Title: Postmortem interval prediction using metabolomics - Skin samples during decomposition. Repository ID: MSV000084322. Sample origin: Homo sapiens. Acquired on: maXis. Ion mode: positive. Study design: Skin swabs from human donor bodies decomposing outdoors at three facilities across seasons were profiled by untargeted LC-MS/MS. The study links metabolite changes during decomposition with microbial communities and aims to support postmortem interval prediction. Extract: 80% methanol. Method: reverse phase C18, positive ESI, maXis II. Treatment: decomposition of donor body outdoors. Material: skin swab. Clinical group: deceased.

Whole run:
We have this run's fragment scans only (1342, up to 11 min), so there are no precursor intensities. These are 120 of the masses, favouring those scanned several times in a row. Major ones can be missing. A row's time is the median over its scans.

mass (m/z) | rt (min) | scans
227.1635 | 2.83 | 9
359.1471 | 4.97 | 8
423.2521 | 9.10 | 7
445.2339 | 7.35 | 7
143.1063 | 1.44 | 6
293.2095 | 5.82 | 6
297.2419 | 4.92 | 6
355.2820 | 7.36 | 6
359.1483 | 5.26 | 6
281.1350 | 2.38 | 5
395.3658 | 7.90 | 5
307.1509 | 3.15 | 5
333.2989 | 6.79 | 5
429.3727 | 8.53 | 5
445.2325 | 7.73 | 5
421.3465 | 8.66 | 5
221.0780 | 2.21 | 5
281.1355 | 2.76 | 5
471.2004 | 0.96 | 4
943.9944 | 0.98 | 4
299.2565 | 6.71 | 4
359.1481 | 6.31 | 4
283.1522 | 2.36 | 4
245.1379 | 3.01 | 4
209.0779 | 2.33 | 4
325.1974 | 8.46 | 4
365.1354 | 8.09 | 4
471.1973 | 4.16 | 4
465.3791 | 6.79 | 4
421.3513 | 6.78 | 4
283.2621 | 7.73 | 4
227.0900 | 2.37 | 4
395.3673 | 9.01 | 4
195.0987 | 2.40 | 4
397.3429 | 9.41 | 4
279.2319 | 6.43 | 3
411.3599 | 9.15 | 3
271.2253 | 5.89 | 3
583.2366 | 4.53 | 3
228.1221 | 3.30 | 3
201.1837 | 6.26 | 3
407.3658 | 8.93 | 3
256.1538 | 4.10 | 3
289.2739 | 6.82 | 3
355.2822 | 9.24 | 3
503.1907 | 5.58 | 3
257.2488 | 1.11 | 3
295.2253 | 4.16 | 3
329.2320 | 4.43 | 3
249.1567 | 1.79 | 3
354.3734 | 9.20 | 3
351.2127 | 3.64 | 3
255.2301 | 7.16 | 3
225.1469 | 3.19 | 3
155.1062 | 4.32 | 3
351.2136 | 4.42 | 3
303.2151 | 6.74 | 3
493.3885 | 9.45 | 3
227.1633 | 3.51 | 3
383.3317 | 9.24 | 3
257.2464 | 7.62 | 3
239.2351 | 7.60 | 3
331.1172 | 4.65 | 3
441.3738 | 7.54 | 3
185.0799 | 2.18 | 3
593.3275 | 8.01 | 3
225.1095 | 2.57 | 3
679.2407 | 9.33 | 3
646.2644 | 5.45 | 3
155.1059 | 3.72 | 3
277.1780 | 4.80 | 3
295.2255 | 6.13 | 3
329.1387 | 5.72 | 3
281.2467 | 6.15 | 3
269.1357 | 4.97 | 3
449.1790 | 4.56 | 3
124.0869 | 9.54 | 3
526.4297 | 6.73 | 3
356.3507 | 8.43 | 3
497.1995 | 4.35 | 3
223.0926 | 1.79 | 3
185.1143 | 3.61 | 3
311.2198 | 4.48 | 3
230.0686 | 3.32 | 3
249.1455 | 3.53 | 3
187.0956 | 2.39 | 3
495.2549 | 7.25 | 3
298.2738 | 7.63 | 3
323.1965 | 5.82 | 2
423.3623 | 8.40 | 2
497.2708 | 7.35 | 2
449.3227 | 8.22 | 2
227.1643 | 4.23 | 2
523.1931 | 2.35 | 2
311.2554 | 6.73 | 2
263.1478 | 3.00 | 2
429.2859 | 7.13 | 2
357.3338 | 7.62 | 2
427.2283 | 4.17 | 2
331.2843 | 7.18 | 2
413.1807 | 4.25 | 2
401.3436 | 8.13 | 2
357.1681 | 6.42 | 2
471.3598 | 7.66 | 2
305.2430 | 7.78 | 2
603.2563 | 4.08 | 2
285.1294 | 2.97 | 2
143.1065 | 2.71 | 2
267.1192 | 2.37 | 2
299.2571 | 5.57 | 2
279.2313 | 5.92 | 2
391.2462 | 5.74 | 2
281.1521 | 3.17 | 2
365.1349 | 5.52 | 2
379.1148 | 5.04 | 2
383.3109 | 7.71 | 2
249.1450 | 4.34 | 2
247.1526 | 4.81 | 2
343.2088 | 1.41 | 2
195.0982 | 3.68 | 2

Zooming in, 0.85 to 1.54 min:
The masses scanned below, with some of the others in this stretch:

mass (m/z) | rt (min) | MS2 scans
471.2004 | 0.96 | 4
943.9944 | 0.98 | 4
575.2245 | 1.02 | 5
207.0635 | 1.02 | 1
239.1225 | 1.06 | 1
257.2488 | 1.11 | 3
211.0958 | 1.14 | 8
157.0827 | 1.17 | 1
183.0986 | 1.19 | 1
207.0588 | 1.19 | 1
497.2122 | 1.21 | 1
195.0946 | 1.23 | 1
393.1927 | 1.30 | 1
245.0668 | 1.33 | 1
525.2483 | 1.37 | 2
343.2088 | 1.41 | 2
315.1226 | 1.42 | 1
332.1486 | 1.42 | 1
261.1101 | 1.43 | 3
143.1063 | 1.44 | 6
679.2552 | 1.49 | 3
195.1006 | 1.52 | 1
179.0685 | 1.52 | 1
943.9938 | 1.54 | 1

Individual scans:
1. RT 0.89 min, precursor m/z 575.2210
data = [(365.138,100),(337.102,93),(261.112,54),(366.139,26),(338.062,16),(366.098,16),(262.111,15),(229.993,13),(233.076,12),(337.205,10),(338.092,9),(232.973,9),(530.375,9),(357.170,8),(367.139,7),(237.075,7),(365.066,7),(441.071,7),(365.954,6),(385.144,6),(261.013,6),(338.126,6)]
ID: Ion C31H36NaO9+, likely [M+Na]+ of C31H36O9; structure open.
Peak assignments:
- 233.076 = C11H14NaO4+
- 337.102 = C18H18NaO5+
- 337.205 = C19H29O5+

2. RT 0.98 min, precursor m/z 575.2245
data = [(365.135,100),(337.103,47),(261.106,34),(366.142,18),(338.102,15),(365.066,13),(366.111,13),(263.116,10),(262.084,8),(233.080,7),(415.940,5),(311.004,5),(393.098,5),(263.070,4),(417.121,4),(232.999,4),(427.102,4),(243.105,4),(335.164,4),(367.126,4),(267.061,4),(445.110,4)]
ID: Ion C31H36NaO9+, likely [M+Na]+ of C31H36O9; structure open.
Peak assignments:
- 337.103 = C18H18NaO5+
- 417.121 = C21H21O9+ (C10H15Na lost)

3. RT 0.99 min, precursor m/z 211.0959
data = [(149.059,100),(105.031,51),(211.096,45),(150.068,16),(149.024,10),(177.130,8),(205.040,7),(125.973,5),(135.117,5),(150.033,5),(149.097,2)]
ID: [M+H]+ of C11H14O4, probably 2-(2-Hydroxyethoxy)ethyl benzoate, O=C(OCCOCCO)c1ccccc1.
Peak assignments:
- 149.024 = C8H5O3+
- 149.059 = C9H9O2+ (*CCOC(=O)c1ccccc1)
- 211.096 = precursor
Structure candidates for C11H14O4 [M+H]+, most likely first:
- 2-(2-Hydroxyethoxy)ethyl benzoate, O=C(OCCOCCO)c1ccccc1 74%
- not listed 26%

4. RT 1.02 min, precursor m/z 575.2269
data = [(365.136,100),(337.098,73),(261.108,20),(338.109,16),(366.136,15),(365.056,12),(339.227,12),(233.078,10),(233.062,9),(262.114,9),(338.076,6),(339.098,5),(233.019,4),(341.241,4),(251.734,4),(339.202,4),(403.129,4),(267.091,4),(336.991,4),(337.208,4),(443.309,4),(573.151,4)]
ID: Ion C31H36NaO9+, likely [M+Na]+ of C31H36O9; structure open.
Peak assignments:
- 261.108 = C13H18NaO4+
- 339.098 = C21H16NaO3+
- 403.129 = C28H19O3+

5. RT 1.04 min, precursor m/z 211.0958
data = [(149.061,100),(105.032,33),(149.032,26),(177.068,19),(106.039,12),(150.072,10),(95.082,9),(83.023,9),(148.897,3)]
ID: [M+H]+ of C11H14O4; best candidate, uncertain: 2-(2-Hydroxyethoxy)ethyl benzoate, O=C(OCCOCCO)c1ccccc1. A better scan would help confirm this.
Peak assignments:
- 105.032 = C7H5O+ (C4H10O3 lost)
- 149.061 = C9H9O2+ (C2H6O2 lost)
Structure candidates for C11H14O4 [M+H]+, most likely first:
- 2-(2-Hydroxyethoxy)ethyl benzoate, O=C(OCCOCCO)c1ccccc1 52%
- 2-(1-hydroxyethoxy)ethyl benzoate, CC(O)OCCOC(=O)c1ccccc1 3%
- not listed 45%

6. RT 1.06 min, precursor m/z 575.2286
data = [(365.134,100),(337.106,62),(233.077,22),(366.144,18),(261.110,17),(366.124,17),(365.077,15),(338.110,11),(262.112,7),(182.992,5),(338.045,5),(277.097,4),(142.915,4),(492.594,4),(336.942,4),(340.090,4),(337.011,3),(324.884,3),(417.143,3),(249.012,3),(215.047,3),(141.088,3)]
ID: Ion C31H36NaO9+, likely [M+Na]+ of C31H36O9; structure open. A better scan would help confirm this.
Peak assignments:
- 233.077 = C11H14NaO4+
- 365.134 = C20H22NaO5+

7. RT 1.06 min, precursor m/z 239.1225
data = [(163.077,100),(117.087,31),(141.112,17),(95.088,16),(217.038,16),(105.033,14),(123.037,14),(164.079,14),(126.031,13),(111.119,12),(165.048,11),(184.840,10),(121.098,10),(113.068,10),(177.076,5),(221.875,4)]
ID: Ion formula probably C11H20NaO4+. A better scan would help confirm this. Some main peaks are unassigned, so the spectrum may be mixed.

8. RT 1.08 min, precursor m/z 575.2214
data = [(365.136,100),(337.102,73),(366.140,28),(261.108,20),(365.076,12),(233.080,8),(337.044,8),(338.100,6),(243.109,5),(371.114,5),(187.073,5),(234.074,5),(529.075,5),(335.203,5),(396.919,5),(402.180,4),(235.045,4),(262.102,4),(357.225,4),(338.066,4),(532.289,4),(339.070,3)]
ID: Ion C31H36NaO9+, likely [M+Na]+ of C31H36O9; structure open.
Peak assignments:
- 187.073 = C10H12NaO2+
- 243.109 = C8H19O8+
- 261.108 = C13H18NaO4+
- 337.102 = C18H18NaO5+

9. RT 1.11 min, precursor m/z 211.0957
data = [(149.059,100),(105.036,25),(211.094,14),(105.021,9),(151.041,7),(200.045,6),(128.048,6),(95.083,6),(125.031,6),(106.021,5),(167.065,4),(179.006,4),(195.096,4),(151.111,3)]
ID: [M+H]+ of C11H14O4, probably 2-(2-Hydroxyethoxy)ethyl benzoate, O=C(OCCOCCO)c1ccccc1. A better scan would help confirm this.
Peak assignments:
- 149.059 = C9H9O2+ (*CCOC(=O)c1ccccc1)
- 211.094 = precursor
Structure candidates for C11H14O4 [M+H]+, most likely first:
- 2-(2-Hydroxyethoxy)ethyl benzoate, O=C(OCCOCCO)c1ccccc1 71%
- not listed 29%

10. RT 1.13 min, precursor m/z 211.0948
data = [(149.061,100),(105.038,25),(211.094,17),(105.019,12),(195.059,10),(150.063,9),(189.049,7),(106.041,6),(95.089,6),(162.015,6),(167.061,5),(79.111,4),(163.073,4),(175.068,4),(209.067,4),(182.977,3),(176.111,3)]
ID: [M+H]+ of C11H14O4, probably 2-(2-Hydroxyethoxy)ethyl benzoate, O=C(OCCOCCO)c1ccccc1. A better scan would help confirm this.
Peak assignments:
- 105.019 = C3H5O4+ (C8H10 lost)
- 149.061 = C9H9O2+ (*CCOC(=O)c1ccccc1)
- 211.094 = precursor
Structure candidates for C11H14O4 [M+H]+, most likely first:
- 2-(2-Hydroxyethoxy)ethyl benzoate, O=C(OCCOCCO)c1ccccc1 76%
- not listed 24%

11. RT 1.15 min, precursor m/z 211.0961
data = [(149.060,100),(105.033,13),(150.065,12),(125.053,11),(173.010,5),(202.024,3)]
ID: [M+H]+ of C11H14O4, probably 2-(2-Hydroxyethoxy)ethyl benzoate, O=C(OCCOCCO)c1ccccc1.
Peak assignments:
- 105.033 = C7H5O+ benzoyl
- 149.060 = C9H9O2+ (*CCOC(=O)c1ccccc1)
Structure candidates for C11H14O4 [M+H]+, most likely first:
- 2-(2-Hydroxyethoxy)ethyl benzoate, O=C(OCCOCCO)c1ccccc1 74%
- not listed 26%

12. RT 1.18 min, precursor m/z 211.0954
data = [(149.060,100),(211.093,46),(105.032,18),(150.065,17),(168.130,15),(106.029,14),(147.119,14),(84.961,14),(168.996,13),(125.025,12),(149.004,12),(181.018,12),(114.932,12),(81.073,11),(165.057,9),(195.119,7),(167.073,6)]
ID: Ion formula C11H15O4+; adduct and structure open. A better scan would help confirm this.

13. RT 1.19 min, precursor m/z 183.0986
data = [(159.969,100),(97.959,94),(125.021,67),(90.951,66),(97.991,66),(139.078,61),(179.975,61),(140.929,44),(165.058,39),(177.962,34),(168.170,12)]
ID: Reads as inorganic or metal-containing ion. A better scan would help confirm this.

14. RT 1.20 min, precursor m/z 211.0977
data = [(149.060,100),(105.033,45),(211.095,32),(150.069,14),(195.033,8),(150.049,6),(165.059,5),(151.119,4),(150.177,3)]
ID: [M+H]+ of C11H14O4, probably 2-(2-Hydroxyethoxy)ethyl benzoate, O=C(OCCOCCO)c1ccccc1.
Peak assignments:
- 105.033 = C7H5O+ benzoyl
- 149.060 = C9H9O2+ (*CCOC(=O)c1ccccc1)
- 211.095 = precursor
Structure candidates for C11H14O4 [M+H]+, most likely first:
- 2-(2-Hydroxyethoxy)ethyl benzoate, O=C(OCCOCCO)c1ccccc1 80%
- not listed 20%

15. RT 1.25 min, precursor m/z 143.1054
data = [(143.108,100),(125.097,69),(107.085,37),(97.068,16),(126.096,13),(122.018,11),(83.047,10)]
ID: Ion C8H15O2+, likely [M+H]+ of C8H14O2; structure open. A better scan would help confirm this.
Peak assignments:
- 83.047 = C5H7O+ (C3H8O lost)
- 107.085 = C8H11+ (2 H2O lost)
- 125.097 = C8H13O+ (H2O lost)
- 143.108 = precursor
Structure candidates for C8H14O2 [M+H]+, most likely first:
- gamma-Octanolactone, CCCCC1CCC(=O)O1 8%
- 3,6-Octanedione, CCC(=O)CCC(=O)CC 3%
- 6-methylheptane-2,5-dione, CC(=O)CCC(=O)C(C)C 3%
- 3-methylheptane-2,6-dione, CC(=O)CCC(C)C(C)=O 3%
- 2,5-Octanedione, CCCC(=O)CCC(C)=O 3%
- not listed 80%

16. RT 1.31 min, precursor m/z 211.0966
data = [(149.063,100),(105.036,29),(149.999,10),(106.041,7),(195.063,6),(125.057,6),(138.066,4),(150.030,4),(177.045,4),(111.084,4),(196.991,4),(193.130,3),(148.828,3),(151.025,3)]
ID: Ion formula C11H15O4+; adduct and structure open. A better scan would help confirm this. Some main peaks are unassigned, so the spectrum may be mixed.

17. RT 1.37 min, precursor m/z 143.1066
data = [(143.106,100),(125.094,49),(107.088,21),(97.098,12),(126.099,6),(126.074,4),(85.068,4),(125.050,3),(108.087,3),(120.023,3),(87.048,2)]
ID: Ion formula C8H15O2+; adduct and structure open. A better scan would help confirm this.

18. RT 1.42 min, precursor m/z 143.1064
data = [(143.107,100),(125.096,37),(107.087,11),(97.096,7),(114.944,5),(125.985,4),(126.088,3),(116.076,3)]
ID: Ion C8H15O2+, likely [M+H]+ of C8H14O2; structure open. A better scan would help confirm this.
Peak assignments:
- 107.087 = C8H11+ (2 H2O lost)
- 125.096 = C8H13O+ (H2O lost)
- 143.107 = precursor
Structure candidates for C8H14O2 [M+H]+, most likely first:
- gamma-Octanolactone, CCCCC1CCC(=O)O1 21%
- CCCC1CCCC(=O)O1 6%
- not listed 73%

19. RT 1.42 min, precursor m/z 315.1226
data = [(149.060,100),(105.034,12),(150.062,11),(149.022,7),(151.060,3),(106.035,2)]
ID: [M+H]+ of C18H18O5, probably Diethylene glycol dibenzoate, O=C(OCCOCCOC(=O)c1ccccc1)c1ccccc1.
Peak assignments:
- 105.034 = C7H5O+ benzoyl
- 149.022 = C8H5O3+ (C10H14O2 lost)
- 149.060 = C9H9O2+ (*CCOC(=O)c1ccccc1)
Structure candidates for C18H18O5 [M+H]+, most likely first:
- Diethylene glycol dibenzoate, O=C(OCCOCCOC(=O)c1ccccc1)c1ccccc1 84%
- not listed 16%

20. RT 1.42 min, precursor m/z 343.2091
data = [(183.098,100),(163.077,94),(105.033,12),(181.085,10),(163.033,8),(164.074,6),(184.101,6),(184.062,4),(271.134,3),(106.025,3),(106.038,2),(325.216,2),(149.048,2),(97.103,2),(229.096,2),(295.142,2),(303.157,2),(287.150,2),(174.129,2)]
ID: Ion formula C16H32NaO6+; adduct and structure open.
Peak assignments:
- 105.033 = C7H5O+
- 163.077 = C10H11O2+
- 183.098 = C8H16NaO3+ (C8H16O3 lost)

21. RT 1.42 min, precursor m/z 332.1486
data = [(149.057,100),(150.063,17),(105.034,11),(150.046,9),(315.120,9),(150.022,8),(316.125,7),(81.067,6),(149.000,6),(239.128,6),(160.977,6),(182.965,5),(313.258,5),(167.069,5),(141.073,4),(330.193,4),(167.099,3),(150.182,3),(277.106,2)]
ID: Ion formula C18H22NO5+; adduct and structure open. A better scan would help confirm this. Some main peaks are unassigned, so the spectrum may be mixed.

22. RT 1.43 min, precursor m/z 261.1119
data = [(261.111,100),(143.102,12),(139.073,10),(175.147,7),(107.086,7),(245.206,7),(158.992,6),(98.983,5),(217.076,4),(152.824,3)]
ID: Ion formula probably C13H18NaO4+. This ion alone may not settle the call.

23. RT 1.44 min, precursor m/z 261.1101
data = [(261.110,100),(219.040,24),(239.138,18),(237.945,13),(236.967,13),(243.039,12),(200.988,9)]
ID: Ion formula C13H18NaO4+; adduct and structure open. This ion alone may not settle the call.

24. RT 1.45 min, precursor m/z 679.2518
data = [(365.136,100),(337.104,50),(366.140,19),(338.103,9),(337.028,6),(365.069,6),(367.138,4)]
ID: Ranked ion formulas (unconfirmed): C40H39O10+, score 0.31.

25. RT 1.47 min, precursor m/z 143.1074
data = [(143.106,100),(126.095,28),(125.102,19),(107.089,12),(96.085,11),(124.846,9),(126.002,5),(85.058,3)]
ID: Ion C8H15O2+, likely [M+H]+ of C8H14O2; structure open.

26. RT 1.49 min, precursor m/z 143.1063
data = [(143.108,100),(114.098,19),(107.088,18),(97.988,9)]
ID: Ion formula probably C8H15O2+.

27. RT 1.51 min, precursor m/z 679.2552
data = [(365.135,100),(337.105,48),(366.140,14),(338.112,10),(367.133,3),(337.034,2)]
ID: Ranked ion formulas (unconfirmed): C33H43O15+, score 0.33.

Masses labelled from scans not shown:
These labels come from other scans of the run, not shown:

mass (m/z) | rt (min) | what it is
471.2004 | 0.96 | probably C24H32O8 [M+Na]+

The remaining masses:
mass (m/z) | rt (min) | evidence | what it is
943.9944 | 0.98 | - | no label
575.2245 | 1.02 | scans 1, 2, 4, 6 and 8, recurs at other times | probably C31H36O9 [M+Na]+ (perhaps background, or a peak's tail)
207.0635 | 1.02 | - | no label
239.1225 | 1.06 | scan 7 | tentatively C11H20NaO4+ (the spectrum may be mixed)
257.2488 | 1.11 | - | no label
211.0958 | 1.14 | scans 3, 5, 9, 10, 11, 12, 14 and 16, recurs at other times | likely 2-(2-Hydroxyethoxy)ethyl benzoate, C11H14O4 [M+H]+, usually a lab contaminant (perhaps background, or a peak's tail)
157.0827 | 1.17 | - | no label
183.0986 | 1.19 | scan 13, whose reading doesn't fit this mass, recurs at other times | no label (perhaps background, or a peak's tail)
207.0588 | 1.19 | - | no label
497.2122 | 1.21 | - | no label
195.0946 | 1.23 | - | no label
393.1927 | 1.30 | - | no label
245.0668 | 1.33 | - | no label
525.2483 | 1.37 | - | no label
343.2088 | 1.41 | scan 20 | C16H32NaO6+
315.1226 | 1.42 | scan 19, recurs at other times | likely Diethylene glycol dibenzoate, C18H18O5 [M+H]+, usually a lab contaminant (perhaps background, or a peak's tail)
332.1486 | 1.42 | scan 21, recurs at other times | probably C18H22NO5+ (the spectrum may be mixed) (perhaps background, or a peak's tail)
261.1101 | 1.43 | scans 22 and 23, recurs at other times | tentatively C13H18NaO4+ (perhaps background, or a peak's tail)
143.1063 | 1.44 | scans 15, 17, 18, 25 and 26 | probably C8H14O2 [M+H]+
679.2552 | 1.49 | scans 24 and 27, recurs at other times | no label (perhaps background, or a peak's tail)
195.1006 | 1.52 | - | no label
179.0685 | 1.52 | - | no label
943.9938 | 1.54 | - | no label